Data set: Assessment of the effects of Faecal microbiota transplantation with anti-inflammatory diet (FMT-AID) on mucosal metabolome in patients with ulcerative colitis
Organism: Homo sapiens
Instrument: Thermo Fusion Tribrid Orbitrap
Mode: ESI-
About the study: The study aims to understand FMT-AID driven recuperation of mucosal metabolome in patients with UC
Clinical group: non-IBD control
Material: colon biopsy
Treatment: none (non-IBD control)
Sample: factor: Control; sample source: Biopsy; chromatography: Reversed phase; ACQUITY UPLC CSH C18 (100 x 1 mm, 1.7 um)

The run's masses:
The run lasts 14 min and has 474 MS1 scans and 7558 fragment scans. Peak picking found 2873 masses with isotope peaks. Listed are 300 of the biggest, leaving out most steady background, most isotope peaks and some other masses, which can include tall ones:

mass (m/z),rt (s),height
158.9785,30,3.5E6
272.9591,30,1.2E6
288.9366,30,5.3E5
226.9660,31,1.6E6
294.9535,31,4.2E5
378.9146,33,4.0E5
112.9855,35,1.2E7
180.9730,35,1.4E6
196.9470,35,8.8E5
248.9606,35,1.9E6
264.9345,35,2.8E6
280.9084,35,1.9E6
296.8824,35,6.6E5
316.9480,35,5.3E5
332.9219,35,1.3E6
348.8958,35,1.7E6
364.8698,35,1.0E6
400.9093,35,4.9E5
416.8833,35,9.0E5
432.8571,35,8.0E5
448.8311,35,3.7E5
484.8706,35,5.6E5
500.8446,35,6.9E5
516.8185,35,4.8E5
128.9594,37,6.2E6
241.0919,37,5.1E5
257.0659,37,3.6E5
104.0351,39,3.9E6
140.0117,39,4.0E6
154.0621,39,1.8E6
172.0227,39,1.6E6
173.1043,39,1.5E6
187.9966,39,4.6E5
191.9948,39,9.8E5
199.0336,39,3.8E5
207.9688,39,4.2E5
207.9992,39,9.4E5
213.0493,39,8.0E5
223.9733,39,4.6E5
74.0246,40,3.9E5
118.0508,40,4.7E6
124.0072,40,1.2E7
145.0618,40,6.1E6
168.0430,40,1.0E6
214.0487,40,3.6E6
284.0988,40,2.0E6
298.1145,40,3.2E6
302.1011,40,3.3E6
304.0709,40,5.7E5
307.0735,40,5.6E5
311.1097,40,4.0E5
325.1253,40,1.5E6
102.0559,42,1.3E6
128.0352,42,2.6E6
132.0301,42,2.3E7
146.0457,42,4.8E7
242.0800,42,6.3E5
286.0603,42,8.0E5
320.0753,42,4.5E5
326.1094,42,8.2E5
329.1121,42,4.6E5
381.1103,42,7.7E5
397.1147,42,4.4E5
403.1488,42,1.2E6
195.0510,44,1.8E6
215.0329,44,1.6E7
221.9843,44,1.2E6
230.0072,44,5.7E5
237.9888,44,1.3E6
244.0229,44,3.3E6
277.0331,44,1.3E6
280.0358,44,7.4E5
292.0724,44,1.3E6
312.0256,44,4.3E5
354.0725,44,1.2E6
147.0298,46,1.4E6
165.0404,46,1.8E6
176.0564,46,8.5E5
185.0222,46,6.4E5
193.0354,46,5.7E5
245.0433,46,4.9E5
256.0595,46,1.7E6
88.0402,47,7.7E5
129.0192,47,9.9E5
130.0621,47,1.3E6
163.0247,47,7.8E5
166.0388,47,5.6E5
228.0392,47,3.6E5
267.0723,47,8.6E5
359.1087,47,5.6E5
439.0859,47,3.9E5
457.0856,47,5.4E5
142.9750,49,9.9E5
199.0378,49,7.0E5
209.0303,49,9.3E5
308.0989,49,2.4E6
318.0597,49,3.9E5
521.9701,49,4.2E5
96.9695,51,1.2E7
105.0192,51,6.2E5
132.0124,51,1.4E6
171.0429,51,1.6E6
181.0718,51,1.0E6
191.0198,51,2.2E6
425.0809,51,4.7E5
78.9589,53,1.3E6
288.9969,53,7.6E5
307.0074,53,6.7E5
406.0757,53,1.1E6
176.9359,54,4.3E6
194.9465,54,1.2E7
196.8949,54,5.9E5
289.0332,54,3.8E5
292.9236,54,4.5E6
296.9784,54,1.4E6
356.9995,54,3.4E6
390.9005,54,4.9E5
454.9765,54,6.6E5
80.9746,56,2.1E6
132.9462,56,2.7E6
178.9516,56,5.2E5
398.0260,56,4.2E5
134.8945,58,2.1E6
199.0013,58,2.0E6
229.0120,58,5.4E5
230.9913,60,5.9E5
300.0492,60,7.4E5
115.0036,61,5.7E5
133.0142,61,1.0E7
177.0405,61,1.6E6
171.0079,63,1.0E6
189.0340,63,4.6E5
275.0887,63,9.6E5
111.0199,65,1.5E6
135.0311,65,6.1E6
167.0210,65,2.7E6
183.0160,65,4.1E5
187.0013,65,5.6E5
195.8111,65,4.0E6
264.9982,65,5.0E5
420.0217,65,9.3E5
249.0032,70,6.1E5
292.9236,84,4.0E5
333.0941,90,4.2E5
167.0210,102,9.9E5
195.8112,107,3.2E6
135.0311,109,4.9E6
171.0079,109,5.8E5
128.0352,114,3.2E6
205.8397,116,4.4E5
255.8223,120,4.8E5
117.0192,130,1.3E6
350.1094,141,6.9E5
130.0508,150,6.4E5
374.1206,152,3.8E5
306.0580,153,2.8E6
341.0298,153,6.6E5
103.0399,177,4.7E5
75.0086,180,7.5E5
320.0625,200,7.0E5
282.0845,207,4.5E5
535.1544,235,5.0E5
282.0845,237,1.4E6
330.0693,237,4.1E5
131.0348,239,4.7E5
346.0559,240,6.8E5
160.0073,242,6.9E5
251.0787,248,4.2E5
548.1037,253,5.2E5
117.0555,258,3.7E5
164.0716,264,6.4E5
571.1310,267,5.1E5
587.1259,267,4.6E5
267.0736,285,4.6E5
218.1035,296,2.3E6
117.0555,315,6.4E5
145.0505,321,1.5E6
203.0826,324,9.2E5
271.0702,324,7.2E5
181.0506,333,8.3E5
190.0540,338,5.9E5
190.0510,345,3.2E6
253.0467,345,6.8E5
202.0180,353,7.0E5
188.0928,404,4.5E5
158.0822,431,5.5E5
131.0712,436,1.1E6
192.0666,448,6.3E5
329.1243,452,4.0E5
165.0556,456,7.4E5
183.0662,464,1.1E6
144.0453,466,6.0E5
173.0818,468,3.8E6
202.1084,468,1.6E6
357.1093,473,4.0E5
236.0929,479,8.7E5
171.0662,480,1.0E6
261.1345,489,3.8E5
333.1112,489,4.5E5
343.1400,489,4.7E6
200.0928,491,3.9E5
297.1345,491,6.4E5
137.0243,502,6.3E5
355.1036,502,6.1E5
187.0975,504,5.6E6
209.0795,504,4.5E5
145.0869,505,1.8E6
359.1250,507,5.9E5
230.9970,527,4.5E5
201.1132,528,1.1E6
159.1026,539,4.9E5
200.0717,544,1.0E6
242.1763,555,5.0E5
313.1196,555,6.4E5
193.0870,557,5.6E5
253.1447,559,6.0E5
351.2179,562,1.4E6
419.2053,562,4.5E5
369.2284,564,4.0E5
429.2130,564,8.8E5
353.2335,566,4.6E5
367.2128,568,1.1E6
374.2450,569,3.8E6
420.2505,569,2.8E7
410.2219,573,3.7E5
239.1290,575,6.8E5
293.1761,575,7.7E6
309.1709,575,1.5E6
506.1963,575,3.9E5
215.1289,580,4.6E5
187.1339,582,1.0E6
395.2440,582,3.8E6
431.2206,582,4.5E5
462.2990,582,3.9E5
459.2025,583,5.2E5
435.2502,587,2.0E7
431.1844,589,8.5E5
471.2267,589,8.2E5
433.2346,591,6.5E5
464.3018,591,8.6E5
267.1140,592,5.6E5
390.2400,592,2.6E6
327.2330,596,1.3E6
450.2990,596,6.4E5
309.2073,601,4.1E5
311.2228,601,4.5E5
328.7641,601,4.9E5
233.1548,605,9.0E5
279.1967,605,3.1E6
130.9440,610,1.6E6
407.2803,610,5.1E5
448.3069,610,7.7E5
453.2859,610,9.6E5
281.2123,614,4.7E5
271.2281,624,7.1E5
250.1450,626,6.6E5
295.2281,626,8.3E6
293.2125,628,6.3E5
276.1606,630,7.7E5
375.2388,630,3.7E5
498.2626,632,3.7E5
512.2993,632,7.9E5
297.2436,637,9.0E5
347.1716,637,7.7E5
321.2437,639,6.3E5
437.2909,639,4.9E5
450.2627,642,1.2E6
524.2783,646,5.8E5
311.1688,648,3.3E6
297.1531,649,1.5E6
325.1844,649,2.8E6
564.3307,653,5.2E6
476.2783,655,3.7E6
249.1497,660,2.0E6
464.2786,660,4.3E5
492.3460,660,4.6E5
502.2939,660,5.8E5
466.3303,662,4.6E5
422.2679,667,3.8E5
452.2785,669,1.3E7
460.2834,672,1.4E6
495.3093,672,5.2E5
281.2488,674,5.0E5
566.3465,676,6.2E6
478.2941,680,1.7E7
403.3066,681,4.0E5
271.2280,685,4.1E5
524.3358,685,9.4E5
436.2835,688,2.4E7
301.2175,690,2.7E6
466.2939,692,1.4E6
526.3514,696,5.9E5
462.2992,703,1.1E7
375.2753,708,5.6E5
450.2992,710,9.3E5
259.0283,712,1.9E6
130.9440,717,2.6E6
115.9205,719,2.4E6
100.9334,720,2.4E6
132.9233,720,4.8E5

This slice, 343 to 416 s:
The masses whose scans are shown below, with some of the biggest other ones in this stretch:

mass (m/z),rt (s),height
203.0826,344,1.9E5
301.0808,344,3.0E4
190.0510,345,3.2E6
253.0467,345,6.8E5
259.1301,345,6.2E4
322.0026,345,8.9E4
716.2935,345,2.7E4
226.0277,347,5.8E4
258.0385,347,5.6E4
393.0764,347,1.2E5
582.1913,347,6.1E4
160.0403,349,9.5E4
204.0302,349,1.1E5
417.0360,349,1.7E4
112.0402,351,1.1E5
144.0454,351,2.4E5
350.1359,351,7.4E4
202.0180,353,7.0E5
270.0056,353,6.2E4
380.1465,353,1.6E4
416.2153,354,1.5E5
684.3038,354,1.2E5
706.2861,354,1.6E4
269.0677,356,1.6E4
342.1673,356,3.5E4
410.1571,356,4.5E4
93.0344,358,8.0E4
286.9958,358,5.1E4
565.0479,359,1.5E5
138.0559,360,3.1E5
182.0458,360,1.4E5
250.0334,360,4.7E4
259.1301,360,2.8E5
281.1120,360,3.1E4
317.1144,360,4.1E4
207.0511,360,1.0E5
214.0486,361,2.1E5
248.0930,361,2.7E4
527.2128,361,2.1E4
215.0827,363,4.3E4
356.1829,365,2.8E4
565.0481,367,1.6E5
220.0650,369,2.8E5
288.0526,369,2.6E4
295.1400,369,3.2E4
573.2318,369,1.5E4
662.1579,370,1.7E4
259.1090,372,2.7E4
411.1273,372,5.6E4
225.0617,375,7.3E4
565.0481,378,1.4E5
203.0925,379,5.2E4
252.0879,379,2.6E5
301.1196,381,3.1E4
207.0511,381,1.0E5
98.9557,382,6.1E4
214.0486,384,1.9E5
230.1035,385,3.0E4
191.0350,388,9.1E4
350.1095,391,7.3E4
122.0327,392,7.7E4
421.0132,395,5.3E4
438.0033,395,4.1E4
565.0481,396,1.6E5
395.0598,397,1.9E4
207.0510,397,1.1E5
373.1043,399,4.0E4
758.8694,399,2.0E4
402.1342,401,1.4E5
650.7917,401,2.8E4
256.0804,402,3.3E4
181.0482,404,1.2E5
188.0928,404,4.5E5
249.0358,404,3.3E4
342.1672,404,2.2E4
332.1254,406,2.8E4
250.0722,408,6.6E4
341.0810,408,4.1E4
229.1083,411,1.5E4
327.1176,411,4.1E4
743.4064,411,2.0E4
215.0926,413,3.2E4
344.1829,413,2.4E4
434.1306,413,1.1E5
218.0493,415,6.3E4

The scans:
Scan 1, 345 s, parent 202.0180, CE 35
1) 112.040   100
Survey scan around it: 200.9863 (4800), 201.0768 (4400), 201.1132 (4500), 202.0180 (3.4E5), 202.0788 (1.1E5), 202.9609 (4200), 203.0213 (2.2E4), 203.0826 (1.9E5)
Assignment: The ion is C7H8NO4S-. Confidence 1.00. Likely class: Carboxylic acids and derivatives.
Assigned peaks:
112.040 C5H6NO2- (C2H2O2S lost)

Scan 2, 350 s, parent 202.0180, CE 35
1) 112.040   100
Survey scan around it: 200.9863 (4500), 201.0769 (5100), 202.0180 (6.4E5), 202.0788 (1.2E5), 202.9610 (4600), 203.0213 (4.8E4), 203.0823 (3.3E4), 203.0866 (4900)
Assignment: The ion is C7H8NO4S-. Confidence 1.00. Likely class: Carboxylic acids and derivatives.
Assigned peaks:
112.040 C5H6NO2- (C2H2O2S lost)

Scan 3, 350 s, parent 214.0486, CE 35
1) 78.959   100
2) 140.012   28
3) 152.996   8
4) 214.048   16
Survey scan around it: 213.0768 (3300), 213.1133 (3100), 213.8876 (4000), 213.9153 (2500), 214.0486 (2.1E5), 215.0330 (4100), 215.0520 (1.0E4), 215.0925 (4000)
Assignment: The ion is C5H13NO6P-. Confidence 1.00.
Assigned peaks:
78.959 O3P-
140.012 C2H7NO4P- (C3H6O2 lost)
152.996 C3H6O5P- (C2H7NO lost)
214.048 precursor

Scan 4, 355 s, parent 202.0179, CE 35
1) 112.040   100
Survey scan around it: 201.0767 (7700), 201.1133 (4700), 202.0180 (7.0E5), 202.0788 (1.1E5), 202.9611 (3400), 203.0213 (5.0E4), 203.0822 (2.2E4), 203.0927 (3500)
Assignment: Ion C7H8NO4S-, likely [M-H]- of C7H9NO4S; structure open. Confidence 0.99. Likely class: Carboxylic acids and derivatives.
Possible structures for C7H9NO4S [M-H]- (probability):
CC(=O)C(=O)N1CSCC1C(=O)O (in silico): 0.18
not listed: 0.82
Assigned peaks:
112.040 C5H6NO2- (C2H2O2S lost)

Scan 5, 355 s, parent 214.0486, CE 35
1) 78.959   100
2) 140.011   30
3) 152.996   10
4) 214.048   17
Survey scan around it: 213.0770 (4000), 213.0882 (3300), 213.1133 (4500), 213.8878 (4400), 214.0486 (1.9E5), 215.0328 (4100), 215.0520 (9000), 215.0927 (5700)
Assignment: The ion is C5H13NO6P-. Confidence 1.00.
Assigned peaks:
78.959 O3P-
140.011 C2H7NO4P- (C3H6O2 lost)
152.996 C3H6O5P- (C2H7NO lost)
214.048 precursor

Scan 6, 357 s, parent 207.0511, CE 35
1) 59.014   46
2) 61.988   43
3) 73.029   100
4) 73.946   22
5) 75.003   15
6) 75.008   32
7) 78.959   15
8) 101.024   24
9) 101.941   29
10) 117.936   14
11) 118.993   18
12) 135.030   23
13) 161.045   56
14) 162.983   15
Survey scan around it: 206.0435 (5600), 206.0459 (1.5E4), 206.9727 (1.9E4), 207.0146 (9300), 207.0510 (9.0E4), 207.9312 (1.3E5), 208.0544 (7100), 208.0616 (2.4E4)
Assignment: The ion is C7H11O7-. Confidence 1.00. Likely class: Organooxygen compounds.
Assigned peaks:
59.014 C2H3O2-
73.029 C3H5O2-
75.008 C2H3O3-
101.024 C4H5O3-
135.030 C4H7O5- (C3H4O2 lost)
161.045 C6H9O5- (CH2O2 lost)

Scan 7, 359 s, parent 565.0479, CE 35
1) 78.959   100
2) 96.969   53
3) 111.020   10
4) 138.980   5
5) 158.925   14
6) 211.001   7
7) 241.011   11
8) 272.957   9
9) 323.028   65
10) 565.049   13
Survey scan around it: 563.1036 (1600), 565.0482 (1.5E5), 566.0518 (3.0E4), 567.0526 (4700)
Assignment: [M-H]-, C15H24N2O17P2, O=c1nc(O)ccn1C1OC(COP(=O)(O)OP(=O)(O)OC2OC(CO)C(O)C(O)C2O)C(O)C1O, Uridine diphosphate glucose [level 2] Isomers are not excluded.
Assigned peaks:
78.959 O3P-
96.969 H2O4P-
111.020 C4H3N2O2-
138.980 C2H4O5P-
211.001 C5H8O7P-
241.011 C6H10O8P-
323.028 C9H12N2O9P-
565.049 precursor

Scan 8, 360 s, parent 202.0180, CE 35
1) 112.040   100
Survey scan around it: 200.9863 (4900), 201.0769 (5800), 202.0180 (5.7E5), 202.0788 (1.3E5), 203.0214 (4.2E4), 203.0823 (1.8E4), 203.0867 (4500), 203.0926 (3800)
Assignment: Ion C7H8NO4S-, likely [M-H]- of C7H9NO4S; structure open. Confidence 0.99. Likely class: Carboxylic acids and derivatives.
Possible structures for C7H9NO4S [M-H]- (probability):
CC(=O)C(=O)N1CSCC1C(=O)O (in silico): 0.18
not listed: 0.82
Assigned peaks:
112.040 C5H6NO2- (C2H2O2S lost)

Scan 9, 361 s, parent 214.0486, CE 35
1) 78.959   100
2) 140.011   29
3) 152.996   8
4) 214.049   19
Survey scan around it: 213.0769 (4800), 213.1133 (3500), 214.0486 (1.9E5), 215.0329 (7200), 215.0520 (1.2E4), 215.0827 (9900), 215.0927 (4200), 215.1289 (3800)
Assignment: The ion is C5H13NO6P-. Confidence 1.00. Likely class: Glycerophospholipids.
Assigned peaks:
78.959 O3P-
140.011 C2H7NO4P- (C3H6O2 lost)
152.996 C3H6O5P- (C2H7NO lost)
214.049 precursor

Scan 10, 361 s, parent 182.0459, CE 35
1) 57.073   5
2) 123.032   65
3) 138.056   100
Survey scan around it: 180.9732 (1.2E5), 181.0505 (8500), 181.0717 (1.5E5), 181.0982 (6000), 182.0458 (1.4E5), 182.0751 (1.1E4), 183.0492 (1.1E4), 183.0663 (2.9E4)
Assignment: Ion C8H8NO4-, likely [M-H]- of C8H9NO4; structure open. Confidence 0.98.
Possible structures for C8H9NO4 [M-H]- (probability):
Dihydroxyphenylglycine, NC(C(=O)O)c1cc(O)cc(O)c1: 0.07
5-Methoxy-3-hydroxyanthranilate, COc1cc(O)c(N)c(C(=O)O)c1: 0.04
not listed: 0.89
Assigned peaks:
123.032 C6H5NO2-•
138.056 C7H8NO2- (CO2 lost)

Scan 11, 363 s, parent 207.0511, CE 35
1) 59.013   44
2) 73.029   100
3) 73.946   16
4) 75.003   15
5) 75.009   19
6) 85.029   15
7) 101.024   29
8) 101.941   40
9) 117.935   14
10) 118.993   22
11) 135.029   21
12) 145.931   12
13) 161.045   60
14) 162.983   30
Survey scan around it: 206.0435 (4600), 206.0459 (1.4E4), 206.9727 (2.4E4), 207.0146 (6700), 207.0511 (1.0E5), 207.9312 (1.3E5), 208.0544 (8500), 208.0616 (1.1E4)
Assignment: The ion is C7H11O7-. Confidence 0.99.
Assigned peaks:
59.013 C2H3O2-
73.029 C3H5O2-
75.009 C2H3O3-
85.029 C4H5O2-
101.024 C4H5O3-
135.029 C4H7O5- (C3H4O2 lost)
161.045 C6H9O5- (CH2O2 lost)

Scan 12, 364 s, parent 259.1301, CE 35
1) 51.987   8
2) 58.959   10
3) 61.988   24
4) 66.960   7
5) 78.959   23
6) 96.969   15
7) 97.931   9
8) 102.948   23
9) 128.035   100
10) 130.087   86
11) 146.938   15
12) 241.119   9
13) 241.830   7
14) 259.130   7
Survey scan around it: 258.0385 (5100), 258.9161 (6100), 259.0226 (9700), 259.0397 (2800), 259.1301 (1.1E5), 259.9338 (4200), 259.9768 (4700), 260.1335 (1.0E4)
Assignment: The ion is C11H19N2O5-. Confidence 1.00. Likely class: Carboxylic acids and derivatives.
Assigned peaks:
128.035 C5H6NO3-
130.087 C6H12NO2-
241.119 C11H17N2O4- (H2O lost)
259.130 precursor

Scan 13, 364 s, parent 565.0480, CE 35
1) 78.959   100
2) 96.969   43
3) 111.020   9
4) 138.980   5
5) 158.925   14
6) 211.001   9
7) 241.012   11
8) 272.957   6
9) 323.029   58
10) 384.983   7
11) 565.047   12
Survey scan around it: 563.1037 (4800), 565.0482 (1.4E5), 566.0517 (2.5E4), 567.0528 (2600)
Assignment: Level 2: Uridine diphosphate glucose | C15H24N2O17P2 | [M-H]- | O=c1nc(O)ccn1C1OC(COP(=O)(O)OP(=O)(O)OC2OC(CO)C(O)C(O)C2O)C(O)C1O A positional isomer or stereoisomer could give the same spectrum. (Nucleosides, nucleotides, and analogues / Pyrimidine nucleotides).
Assigned peaks:
78.959 O3P-
96.969 H2O4P-
111.020 C4H3N2O2-
138.980 C2H4O5P-
211.001 C5H8O7P-
241.012 C6H10O8P-
384.983 C9H11N2O11P2-
565.047 precursor

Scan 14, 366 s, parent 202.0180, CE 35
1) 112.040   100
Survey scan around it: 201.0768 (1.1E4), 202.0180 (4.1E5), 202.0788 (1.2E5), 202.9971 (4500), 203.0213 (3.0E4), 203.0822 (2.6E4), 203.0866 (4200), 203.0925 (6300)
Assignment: Ion C7H8NO4S-, likely [M-H]- of C7H9NO4S; structure open. Confidence 0.99. Likely class: Carboxylic acids and derivatives.
Possible structures for C7H9NO4S [M-H]- (probability):
CC(=O)C(=O)N1CSCC1C(=O)O (in silico): 0.18
not listed: 0.82
Assigned peaks:
112.040 C5H6NO2- (C2H2O2S lost)

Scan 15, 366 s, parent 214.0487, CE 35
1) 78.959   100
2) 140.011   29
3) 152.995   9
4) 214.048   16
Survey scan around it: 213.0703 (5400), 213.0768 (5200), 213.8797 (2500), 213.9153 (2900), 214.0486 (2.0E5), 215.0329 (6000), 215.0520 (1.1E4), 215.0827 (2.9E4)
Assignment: The ion is C5H13NO6P-. Confidence 1.00.
Assigned peaks:
78.959 O3P-
140.011 C2H7NO4P- (C3H6O2 lost)
152.995 C3H6O5P- (C2H7NO lost)
214.048 precursor

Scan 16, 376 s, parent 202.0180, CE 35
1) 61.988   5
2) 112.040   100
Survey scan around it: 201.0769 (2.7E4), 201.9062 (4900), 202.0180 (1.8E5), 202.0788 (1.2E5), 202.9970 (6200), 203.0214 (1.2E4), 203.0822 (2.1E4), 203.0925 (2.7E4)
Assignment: Ion C7H8NO4S-, likely [M-H]- of C7H9NO4S; structure open. Confidence 0.85.
Possible structures for C7H9NO4S [M-H]- (probability):
CC(=O)C(=O)N1CSCC1C(=O)O (in silico): 0.16
not listed: 0.84
Assigned peaks:
112.040 C5H6NO2- (C2H2O2S lost)

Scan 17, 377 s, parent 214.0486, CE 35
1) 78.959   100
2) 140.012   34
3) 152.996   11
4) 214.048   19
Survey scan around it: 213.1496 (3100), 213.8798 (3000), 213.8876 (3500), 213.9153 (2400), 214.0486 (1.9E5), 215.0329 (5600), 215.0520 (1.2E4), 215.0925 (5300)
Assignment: The ion is C5H13NO6P-. Confidence 1.00. Likely class: Glycerophospholipids.
Assigned peaks:
78.959 O3P-
140.012 C2H7NO4P- (C3H6O2 lost)
152.996 C3H6O5P- (C2H7NO lost)
214.048 precursor

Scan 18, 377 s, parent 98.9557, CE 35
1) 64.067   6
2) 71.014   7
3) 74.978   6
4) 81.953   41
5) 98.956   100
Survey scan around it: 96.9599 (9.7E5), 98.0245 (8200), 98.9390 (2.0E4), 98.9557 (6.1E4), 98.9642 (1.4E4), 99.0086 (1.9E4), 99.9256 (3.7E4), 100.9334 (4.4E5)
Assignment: Reads as inorganic or metal-containing ion. Confidence 0.65.

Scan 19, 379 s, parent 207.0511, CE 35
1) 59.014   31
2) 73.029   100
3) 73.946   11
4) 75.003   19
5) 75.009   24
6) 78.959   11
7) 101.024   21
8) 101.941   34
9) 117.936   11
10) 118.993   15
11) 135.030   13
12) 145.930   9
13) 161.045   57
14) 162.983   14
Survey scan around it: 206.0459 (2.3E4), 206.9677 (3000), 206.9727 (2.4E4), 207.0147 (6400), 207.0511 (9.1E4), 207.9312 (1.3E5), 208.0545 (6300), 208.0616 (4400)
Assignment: The ion is C7H11O7-. Confidence 0.99.
Assigned peaks:
59.014 C2H3O2-
73.029 C3H5O2-
75.009 C2H3O3-
101.024 C4H5O3-
135.030 C4H7O5- (C3H4O2 lost)
161.045 C6H9O5- (CH2O2 lost)

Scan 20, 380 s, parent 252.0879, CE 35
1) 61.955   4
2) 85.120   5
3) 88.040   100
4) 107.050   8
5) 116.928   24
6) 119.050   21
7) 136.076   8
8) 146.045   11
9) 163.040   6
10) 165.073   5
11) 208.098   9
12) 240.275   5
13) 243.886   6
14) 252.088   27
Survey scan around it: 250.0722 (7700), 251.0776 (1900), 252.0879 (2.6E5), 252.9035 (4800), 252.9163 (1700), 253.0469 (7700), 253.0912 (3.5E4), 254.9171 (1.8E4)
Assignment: Tentative: N-Lactoyl-tyrosine (N-Lac-Tyr) (C12H15NO5, [M-H]-), CC(O)C(O)=NC(Cc1ccc(O)cc1)C(=O)O, or a close isomer.
Assigned peaks:
88.040 C3H6NO2-
107.050 C7H7O-
119.050 C8H7O-
136.076 C8H10NO-
146.045 C5H8NO4-
163.040 C9H7O3- (C3H7NO2 lost)
208.098 C11H14NO3- (CO2 lost)
252.088 precursor

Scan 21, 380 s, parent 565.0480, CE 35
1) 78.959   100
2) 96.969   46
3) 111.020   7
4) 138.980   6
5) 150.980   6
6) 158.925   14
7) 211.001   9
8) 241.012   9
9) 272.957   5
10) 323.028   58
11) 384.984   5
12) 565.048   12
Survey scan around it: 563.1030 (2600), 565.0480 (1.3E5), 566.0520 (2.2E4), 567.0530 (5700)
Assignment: Putatively Uridine diphosphate glucose (C15H24N2O17P2, [M-H]-): O=c1nc(O)ccn1C1OC(COP(=O)(O)OP(=O)(O)OC2OC(CO)C(O)C(O)C2O)C(O)C1O Stereochemistry is not determined. Belongs to Pyrimidine nucleotides.
Assigned peaks:
78.959 O3P-
96.969 H2O4P-
111.020 C4H3N2O2-
138.980 C2H4O5P-
150.980 C3H4O5P-
211.001 C5H8O7P-
241.012 C6H10O8P-
323.028 C9H12N2O9P-
384.984 C9H11N2O11P2-
565.048 precursor

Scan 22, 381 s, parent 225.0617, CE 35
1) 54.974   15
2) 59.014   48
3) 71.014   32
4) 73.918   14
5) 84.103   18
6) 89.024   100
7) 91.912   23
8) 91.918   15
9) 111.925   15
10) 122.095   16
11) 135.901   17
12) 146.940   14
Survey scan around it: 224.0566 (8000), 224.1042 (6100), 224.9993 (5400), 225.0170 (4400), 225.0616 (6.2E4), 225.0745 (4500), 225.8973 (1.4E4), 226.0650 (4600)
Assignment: The ion is C7H13O8-. Confidence 0.98.
Assigned peaks:
59.014 C2H3O2-
71.014 C3H3O2-
89.024 C3H5O3-

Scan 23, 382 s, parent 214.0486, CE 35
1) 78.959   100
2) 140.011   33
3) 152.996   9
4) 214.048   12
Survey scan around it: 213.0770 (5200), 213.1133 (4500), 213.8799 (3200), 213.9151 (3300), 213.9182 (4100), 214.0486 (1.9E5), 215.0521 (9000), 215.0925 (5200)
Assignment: The ion is C5H13NO6P-. Confidence 1.00. Likely class: Glycerophospholipids.
Assigned peaks:
78.959 O3P-
140.011 C2H7NO4P- (C3H6O2 lost)
152.996 C3H6O5P- (C2H7NO lost)
214.048 precursor

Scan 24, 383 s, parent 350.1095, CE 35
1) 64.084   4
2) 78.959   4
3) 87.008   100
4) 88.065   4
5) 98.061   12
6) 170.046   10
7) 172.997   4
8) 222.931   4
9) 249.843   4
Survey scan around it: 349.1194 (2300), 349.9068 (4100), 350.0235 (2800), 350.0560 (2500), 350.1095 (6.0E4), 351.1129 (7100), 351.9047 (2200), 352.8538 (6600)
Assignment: Ion C13H20NO10-, likely [M-H]- of C13H21NO10; structure open. Confidence 0.93.
Possible structures for C13H21NO10 [M-H]- (probability):
N-Acetyl-9-O-acetylneuraminic acid, CC(=O)NC1C(O)CC(O)(C(=O)O)OC1C(O)C(O)COC(C)=O: 0.47
7-O-Acetyl-N-acetylneuraminic acid, CC(=O)NC1C(O)CC(O)(C(=O)O)OC1C(OC(C)=O)C(O)CO: 0.10
CC(=O)NC(C(O)CC(=O)C(=O)O)C(O)C(O)C(O)COC(C)=O: 0.05
CC(=O)NC1C(O)CC(O)(C(=O)O)OC1C(O)C(CO)OC(C)=O: 0.04
CC(=O)NC1C(OC(C)=O)CC(O)(C(=O)O)OC1C(O)C(O)CO: 0.03
not listed: 0.31
Assigned peaks:
87.008 C3H3O3-
98.061 C5H8NO-
170.046 C7H8NO4-

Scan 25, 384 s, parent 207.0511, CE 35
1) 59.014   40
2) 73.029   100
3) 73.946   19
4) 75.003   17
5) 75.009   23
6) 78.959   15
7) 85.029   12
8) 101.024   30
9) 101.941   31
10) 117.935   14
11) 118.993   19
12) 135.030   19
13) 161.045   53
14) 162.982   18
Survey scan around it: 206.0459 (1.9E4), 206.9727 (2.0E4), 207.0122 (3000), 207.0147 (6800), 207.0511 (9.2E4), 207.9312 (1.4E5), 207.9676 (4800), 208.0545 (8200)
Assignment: The ion is C7H11O7-. Confidence 0.99.
Assigned peaks:
59.014 C2H3O2-
73.029 C3H5O2-
75.009 C2H3O3-
85.029 C4H5O2-
101.024 C4H5O3-
135.030 C4H7O5- (C3H4O2 lost)
161.045 C6H9O5- (CH2O2 lost)

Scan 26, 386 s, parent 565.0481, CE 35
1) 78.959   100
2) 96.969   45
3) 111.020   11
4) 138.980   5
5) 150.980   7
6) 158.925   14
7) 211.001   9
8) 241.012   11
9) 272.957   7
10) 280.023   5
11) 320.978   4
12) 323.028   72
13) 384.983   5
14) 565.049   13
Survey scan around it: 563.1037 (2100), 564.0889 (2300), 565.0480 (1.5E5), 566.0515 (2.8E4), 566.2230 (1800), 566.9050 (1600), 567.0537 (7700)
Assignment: Level 2: Uridine diphosphate glucose | C15H24N2O17P2 | [M-H]- | O=c1nc(O)ccn1C1OC(COP(=O)(O)OP(=O)(O)OC2OC(CO)C(O)C(O)C2O)C(O)C1O Regioisomers cannot be ruled out by MS2.
Assigned peaks:
78.959 O3P-
96.969 H2O4P-
111.020 C4H3N2O2-
138.980 C2H4O5P-
150.980 C3H4O5P-
211.001 C5H8O7P-
241.012 C6H10O8P-
280.023 C8H11NO8P-
320.978 C6H11O11P2-
323.028 C9H12N2O9P-
384.983 C9H11N2O11P2-
565.049 precursor

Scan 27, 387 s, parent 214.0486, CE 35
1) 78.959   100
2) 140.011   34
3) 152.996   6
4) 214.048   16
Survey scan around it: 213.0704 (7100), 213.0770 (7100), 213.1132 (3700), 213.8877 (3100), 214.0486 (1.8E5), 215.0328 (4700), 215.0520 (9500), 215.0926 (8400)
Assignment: The ion is C5H13NO6P-. Confidence 1.00. Likely class: Glycerophospholipids.
Assigned peaks:
78.959 O3P-
140.011 C2H7NO4P- (C3H6O2 lost)
152.996 C3H6O5P- (C2H7NO lost)
214.048 precursor

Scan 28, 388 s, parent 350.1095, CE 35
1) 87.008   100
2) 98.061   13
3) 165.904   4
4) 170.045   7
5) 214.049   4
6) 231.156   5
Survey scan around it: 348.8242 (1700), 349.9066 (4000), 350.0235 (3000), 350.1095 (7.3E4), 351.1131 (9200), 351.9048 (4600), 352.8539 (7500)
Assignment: Ion C13H20NO10-, likely [M-H]- of C13H21NO10; structure open. Confidence 0.94.
Possible structures for C13H21NO10 [M-H]- (probability):
N-Acetyl-9-O-acetylneuraminic acid, CC(=O)NC1C(O)CC(O)(C(=O)O)OC1C(O)C(O)COC(C)=O: 0.47
7-O-Acetyl-N-acetylneuraminic acid, CC(=O)NC1C(O)CC(O)(C(=O)O)OC1C(OC(C)=O)C(O)CO: 0.10
CC(=O)NC(C(O)CC(=O)C(=O)O)C(O)C(O)C(O)COC(C)=O: 0.05
CC(=O)NC1C(O)CC(O)(C(=O)O)OC1C(O)C(CO)OC(C)=O: 0.04
CC(=O)NC1C(OC(C)=O)CC(O)(C(=O)O)OC1C(O)C(O)CO: 0.03
not listed: 0.31
Assigned peaks:
87.008 C3H3O3-
98.061 C5H8NO-
170.045 C7H8NO4-

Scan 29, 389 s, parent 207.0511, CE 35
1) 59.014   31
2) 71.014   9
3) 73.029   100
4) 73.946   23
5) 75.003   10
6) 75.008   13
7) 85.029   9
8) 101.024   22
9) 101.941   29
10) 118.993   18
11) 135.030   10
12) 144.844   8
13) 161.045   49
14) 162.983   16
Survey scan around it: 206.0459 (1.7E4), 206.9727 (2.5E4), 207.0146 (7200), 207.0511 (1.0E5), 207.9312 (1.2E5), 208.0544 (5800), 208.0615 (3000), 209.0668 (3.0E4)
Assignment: The ion is C7H11O7-. Confidence 0.99.
Assigned peaks:
59.014 C2H3O2-
71.014 C3H3O2-
73.029 C3H5O2-
75.008 C2H3O3-
85.029 C4H5O2-
101.024 C4H5O3-
135.030 C4H7O5- (C3H4O2 lost)
161.045 C6H9O5- (CH2O2 lost)

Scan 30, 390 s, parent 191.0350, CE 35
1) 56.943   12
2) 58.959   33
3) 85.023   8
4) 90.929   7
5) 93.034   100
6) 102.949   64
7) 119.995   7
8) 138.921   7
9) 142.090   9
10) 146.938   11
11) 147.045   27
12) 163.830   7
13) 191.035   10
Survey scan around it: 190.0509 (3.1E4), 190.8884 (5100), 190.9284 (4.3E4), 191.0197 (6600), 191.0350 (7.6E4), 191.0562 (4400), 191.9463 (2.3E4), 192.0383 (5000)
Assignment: Tentatively 4-Methylesculetin, Cc1cc(=O)oc2cc(O)c(O)cc12 or a related isomer (C10H8O4, [M-H]-). Confidence 0.60.
Possible structures for C10H8O4 [M-H]- (probability):
4-Methylesculetin, Cc1cc(=O)oc2cc(O)c(O)cc12: 0.39
not listed: 0.61
Assigned peaks:
93.034 C6H5O- (C4H2O3 lost)
147.045 C9H7O2- (CO2 lost)
191.035 precursor

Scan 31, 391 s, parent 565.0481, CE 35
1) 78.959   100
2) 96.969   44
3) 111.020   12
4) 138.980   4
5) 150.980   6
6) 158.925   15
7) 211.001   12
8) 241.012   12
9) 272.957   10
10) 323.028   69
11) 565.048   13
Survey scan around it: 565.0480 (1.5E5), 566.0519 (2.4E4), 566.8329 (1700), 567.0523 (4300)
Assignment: C15H24N2O17P2, seen as [M-H]-. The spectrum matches Uridine diphosphate glucose, O=c1nc(O)ccn1C1OC(COP(=O)(O)OP(=O)(O)OC2OC(CO)C(O)C(O)C2O)C(O)C1O (MSI level 2). Regioisomers cannot be ruled out by MS2. Belongs to Pyrimidine nucleotides.
Assigned peaks:
78.959 O3P-
96.969 H2O4P-
111.020 C4H3N2O2-
138.980 C2H4O5P-
150.980 C3H4O5P-
211.001 C5H8O7P-
323.028 C9H12N2O9P-
565.048 precursor

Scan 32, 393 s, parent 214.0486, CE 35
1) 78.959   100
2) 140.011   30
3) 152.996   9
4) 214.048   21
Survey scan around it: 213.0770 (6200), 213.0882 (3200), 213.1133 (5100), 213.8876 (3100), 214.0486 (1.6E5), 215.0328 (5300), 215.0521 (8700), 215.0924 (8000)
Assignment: The ion is C5H13NO6P-. Confidence 1.00. Likely class: Glycerophospholipids.
Assigned peaks:
78.959 O3P-
140.011 C2H7NO4P- (C3H6O2 lost)
152.996 C3H6O5P- (C2H7NO lost)
214.048 precursor

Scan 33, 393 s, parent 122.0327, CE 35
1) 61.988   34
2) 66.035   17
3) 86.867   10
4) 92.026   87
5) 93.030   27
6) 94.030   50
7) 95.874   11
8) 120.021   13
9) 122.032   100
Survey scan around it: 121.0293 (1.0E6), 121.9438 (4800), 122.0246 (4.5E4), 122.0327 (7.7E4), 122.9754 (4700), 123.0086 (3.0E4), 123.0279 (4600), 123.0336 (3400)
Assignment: Best ion formula, uncertain: C7H5O2-. The selected precursor is its M+1 isotope peak.

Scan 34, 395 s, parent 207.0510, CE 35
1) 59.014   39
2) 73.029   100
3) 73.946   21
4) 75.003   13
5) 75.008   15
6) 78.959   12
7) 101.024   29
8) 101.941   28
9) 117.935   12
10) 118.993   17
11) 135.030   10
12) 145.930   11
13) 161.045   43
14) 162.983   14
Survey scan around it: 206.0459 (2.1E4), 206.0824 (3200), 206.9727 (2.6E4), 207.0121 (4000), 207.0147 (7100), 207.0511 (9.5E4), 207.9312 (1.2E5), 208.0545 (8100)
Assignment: The ion is C7H11O7-. Confidence 0.99.
Assigned peaks:
59.014 C2H3O2-
73.029 C3H5O2-
75.008 C2H3O3-
101.024 C4H5O3-
135.030 C4H7O5- (C3H4O2 lost)
161.045 C6H9O5- (CH2O2 lost)

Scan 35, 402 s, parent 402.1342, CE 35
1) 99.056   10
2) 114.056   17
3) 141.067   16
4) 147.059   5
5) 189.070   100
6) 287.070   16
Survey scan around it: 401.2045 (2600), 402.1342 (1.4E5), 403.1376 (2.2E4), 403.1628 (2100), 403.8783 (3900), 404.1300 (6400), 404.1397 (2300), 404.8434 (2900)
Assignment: Ion C16H24N3O7S-, likely [M-H]- of C16H25N3O7S; structure open. Confidence 1.00. Likely class: Carboxylic acids and derivatives.
Possible structures for C16H25N3O7S [M-H]- (probability):
CSCCC(NC(C)=O)C(=O)NC(CC(=O)O)C(=O)N1CCCC1C(=O)O (in silico): 0.23
not listed: 0.77
Assigned peaks:
99.056 C4H7N2O-
114.056 C5H8NO2-
141.067 C6H9N2O2-
147.059 C5H11N2OS-
287.070 C11H15N2O5S-

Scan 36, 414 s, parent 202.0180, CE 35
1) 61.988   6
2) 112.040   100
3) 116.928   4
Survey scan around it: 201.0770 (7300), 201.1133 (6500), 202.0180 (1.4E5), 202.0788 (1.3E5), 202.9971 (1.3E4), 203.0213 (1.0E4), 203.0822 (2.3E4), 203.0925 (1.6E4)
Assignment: Ion C7H8NO4S-, likely [M-H]- of C7H9NO4S; structure open. Confidence 0.85. The spectrum may be mixed.
Possible structures for C7H9NO4S [M-H]- (probability):
CC(=O)C(=O)N1CSCC1C(=O)O (in silico): 0.16
not listed: 0.84
Assigned peaks:
112.040 C5H6NO2- (C2H2O2S lost)

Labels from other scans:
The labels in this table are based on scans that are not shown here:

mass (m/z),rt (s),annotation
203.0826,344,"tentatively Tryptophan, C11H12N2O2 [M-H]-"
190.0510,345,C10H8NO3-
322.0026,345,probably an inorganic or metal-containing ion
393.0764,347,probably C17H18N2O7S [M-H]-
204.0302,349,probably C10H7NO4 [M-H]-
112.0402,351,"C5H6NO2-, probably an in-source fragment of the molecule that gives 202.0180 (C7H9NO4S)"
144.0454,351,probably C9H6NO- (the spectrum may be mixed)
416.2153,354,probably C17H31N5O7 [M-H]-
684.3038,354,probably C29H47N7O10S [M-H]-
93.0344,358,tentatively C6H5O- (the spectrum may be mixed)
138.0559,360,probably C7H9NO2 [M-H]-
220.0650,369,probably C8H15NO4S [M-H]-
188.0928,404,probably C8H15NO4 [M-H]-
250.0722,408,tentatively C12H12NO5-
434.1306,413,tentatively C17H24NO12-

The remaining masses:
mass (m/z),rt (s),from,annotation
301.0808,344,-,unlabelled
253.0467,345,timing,probably [M+NO3]- of the molecule that gives 190.0510 (C10H9NO3)
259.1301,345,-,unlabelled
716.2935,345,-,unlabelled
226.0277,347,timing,probably [M+Cl]- of the molecule that gives 190.0510 (C10H9NO3)
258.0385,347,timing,probably [M-H+HCOONa]- of the molecule that gives 190.0510 (C10H9NO3)
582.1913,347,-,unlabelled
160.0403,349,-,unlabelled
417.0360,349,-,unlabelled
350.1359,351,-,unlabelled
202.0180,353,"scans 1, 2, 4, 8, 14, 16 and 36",probably C7H9NO4S [M-H]-
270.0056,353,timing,probably [M-H+HCOONa]- of the molecule that gives 202.0180 (C7H9NO4S)
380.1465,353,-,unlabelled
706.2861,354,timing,probably [M+Na-2H]- of the molecule that gives 684.3038 (C29H47N7O10S)
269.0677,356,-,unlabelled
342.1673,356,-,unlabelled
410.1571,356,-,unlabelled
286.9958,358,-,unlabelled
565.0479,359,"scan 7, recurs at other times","putatively Uridine diphosphate glucose or an isomer, C15H24N2O17P2 [M-H]- (perhaps background, or a peak's tail)"
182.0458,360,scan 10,probably C8H9NO4 [M-H]-
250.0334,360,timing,probably [M-H+HCOONa]- of the molecule that gives 182.0458 (C8H9NO4)
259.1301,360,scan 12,C11H19N2O5-
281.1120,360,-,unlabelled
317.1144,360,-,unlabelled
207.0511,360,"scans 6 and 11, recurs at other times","C7H11O7- (perhaps background, or a peak's tail)"
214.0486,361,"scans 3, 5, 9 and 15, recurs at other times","C5H13NO6P- (perhaps background, or a peak's tail)"
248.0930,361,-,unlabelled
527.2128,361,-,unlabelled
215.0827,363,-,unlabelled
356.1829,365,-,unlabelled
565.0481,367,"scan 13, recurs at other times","putatively Uridine diphosphate glucose or an isomer, C15H24N2O17P2 [M-H]- (perhaps background, or a peak's tail)"
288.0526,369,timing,probably [M-H+HCOONa]- of the molecule that gives 220.0650 (C8H15NO4S)
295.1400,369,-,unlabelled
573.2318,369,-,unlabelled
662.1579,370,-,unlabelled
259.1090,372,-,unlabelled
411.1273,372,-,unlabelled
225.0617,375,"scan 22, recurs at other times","C7H13O8- (perhaps background, or a peak's tail)"
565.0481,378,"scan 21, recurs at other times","putatively Uridine diphosphate glucose or an isomer, C15H24N2O17P2 [M-H]- (perhaps background, or a peak's tail)"
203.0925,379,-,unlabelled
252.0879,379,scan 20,"tentatively N-Lactoyl-tyrosine (N-Lac-Tyr) or an isomer, C12H15NO5 [M-H]-"
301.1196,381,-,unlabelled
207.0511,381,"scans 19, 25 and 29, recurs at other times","C7H11O7- (perhaps background, or a peak's tail)"
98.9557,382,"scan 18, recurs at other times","probably an inorganic or metal-containing ion (perhaps background, or a peak's tail)"
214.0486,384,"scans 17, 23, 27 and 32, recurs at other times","C5H13NO6P- (perhaps background, or a peak's tail)"
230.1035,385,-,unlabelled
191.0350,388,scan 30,"tentatively 4-Methylesculetin or an isomer, C10H8O4 [M-H]-"
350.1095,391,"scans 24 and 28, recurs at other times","probably C13H21NO10 [M-H]- (perhaps background, or a peak's tail)"
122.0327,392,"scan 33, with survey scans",probably an isotope peak of 121.0293
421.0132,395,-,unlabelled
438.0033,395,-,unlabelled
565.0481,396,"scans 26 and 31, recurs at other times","putatively Uridine diphosphate glucose or an isomer, C15H24N2O17P2 [M-H]- (perhaps background, or a peak's tail)"
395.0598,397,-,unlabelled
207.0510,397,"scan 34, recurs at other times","C7H11O7- (perhaps background, or a peak's tail)"
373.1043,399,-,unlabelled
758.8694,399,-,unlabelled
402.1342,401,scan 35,probably C16H25N3O7S [M-H]-
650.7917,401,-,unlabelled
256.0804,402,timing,probably [M-H+HCOONa]- of the molecule that gives 188.0928 (C8H15NO4)
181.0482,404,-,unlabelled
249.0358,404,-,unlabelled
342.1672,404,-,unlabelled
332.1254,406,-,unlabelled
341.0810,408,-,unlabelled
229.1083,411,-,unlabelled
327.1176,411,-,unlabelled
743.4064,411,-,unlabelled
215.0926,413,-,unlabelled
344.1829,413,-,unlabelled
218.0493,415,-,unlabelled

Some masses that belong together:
- At 345 s, 4 masses probably come from one molecule, C10H9NO3: 190.0510 [M-H]-, 226.0277 [M+Cl]-, 253.0467 [M+NO3]- and 258.0385 [M-H+HCOONa]-.
- At 353 s, 3 masses probably come from one molecule, C7H9NO4S: 202.0180 [M-H]-, 270.0056 [M-H+HCOONa]- and 112.0402 fragment.
- At 354 s, 2 masses probably come from one molecule, C29H47N7O10S: 684.3038 [M-H]- and 706.2861 [M+Na-2H]-.
- At 360 s, 2 masses probably come from one molecule, C8H9NO4: 182.0458 [M-H]- and 250.0334 [M-H+HCOONa]-.
- At 369 s, 2 masses probably come from one molecule, C8H15NO4S: 220.0650 [M-H]- and 288.0526 [M-H+HCOONa]-.
- At 404 s, 2 masses probably come from one molecule, C8H15NO4: 188.0928 [M-H]- and 256.0804 [M-H+HCOONa]-.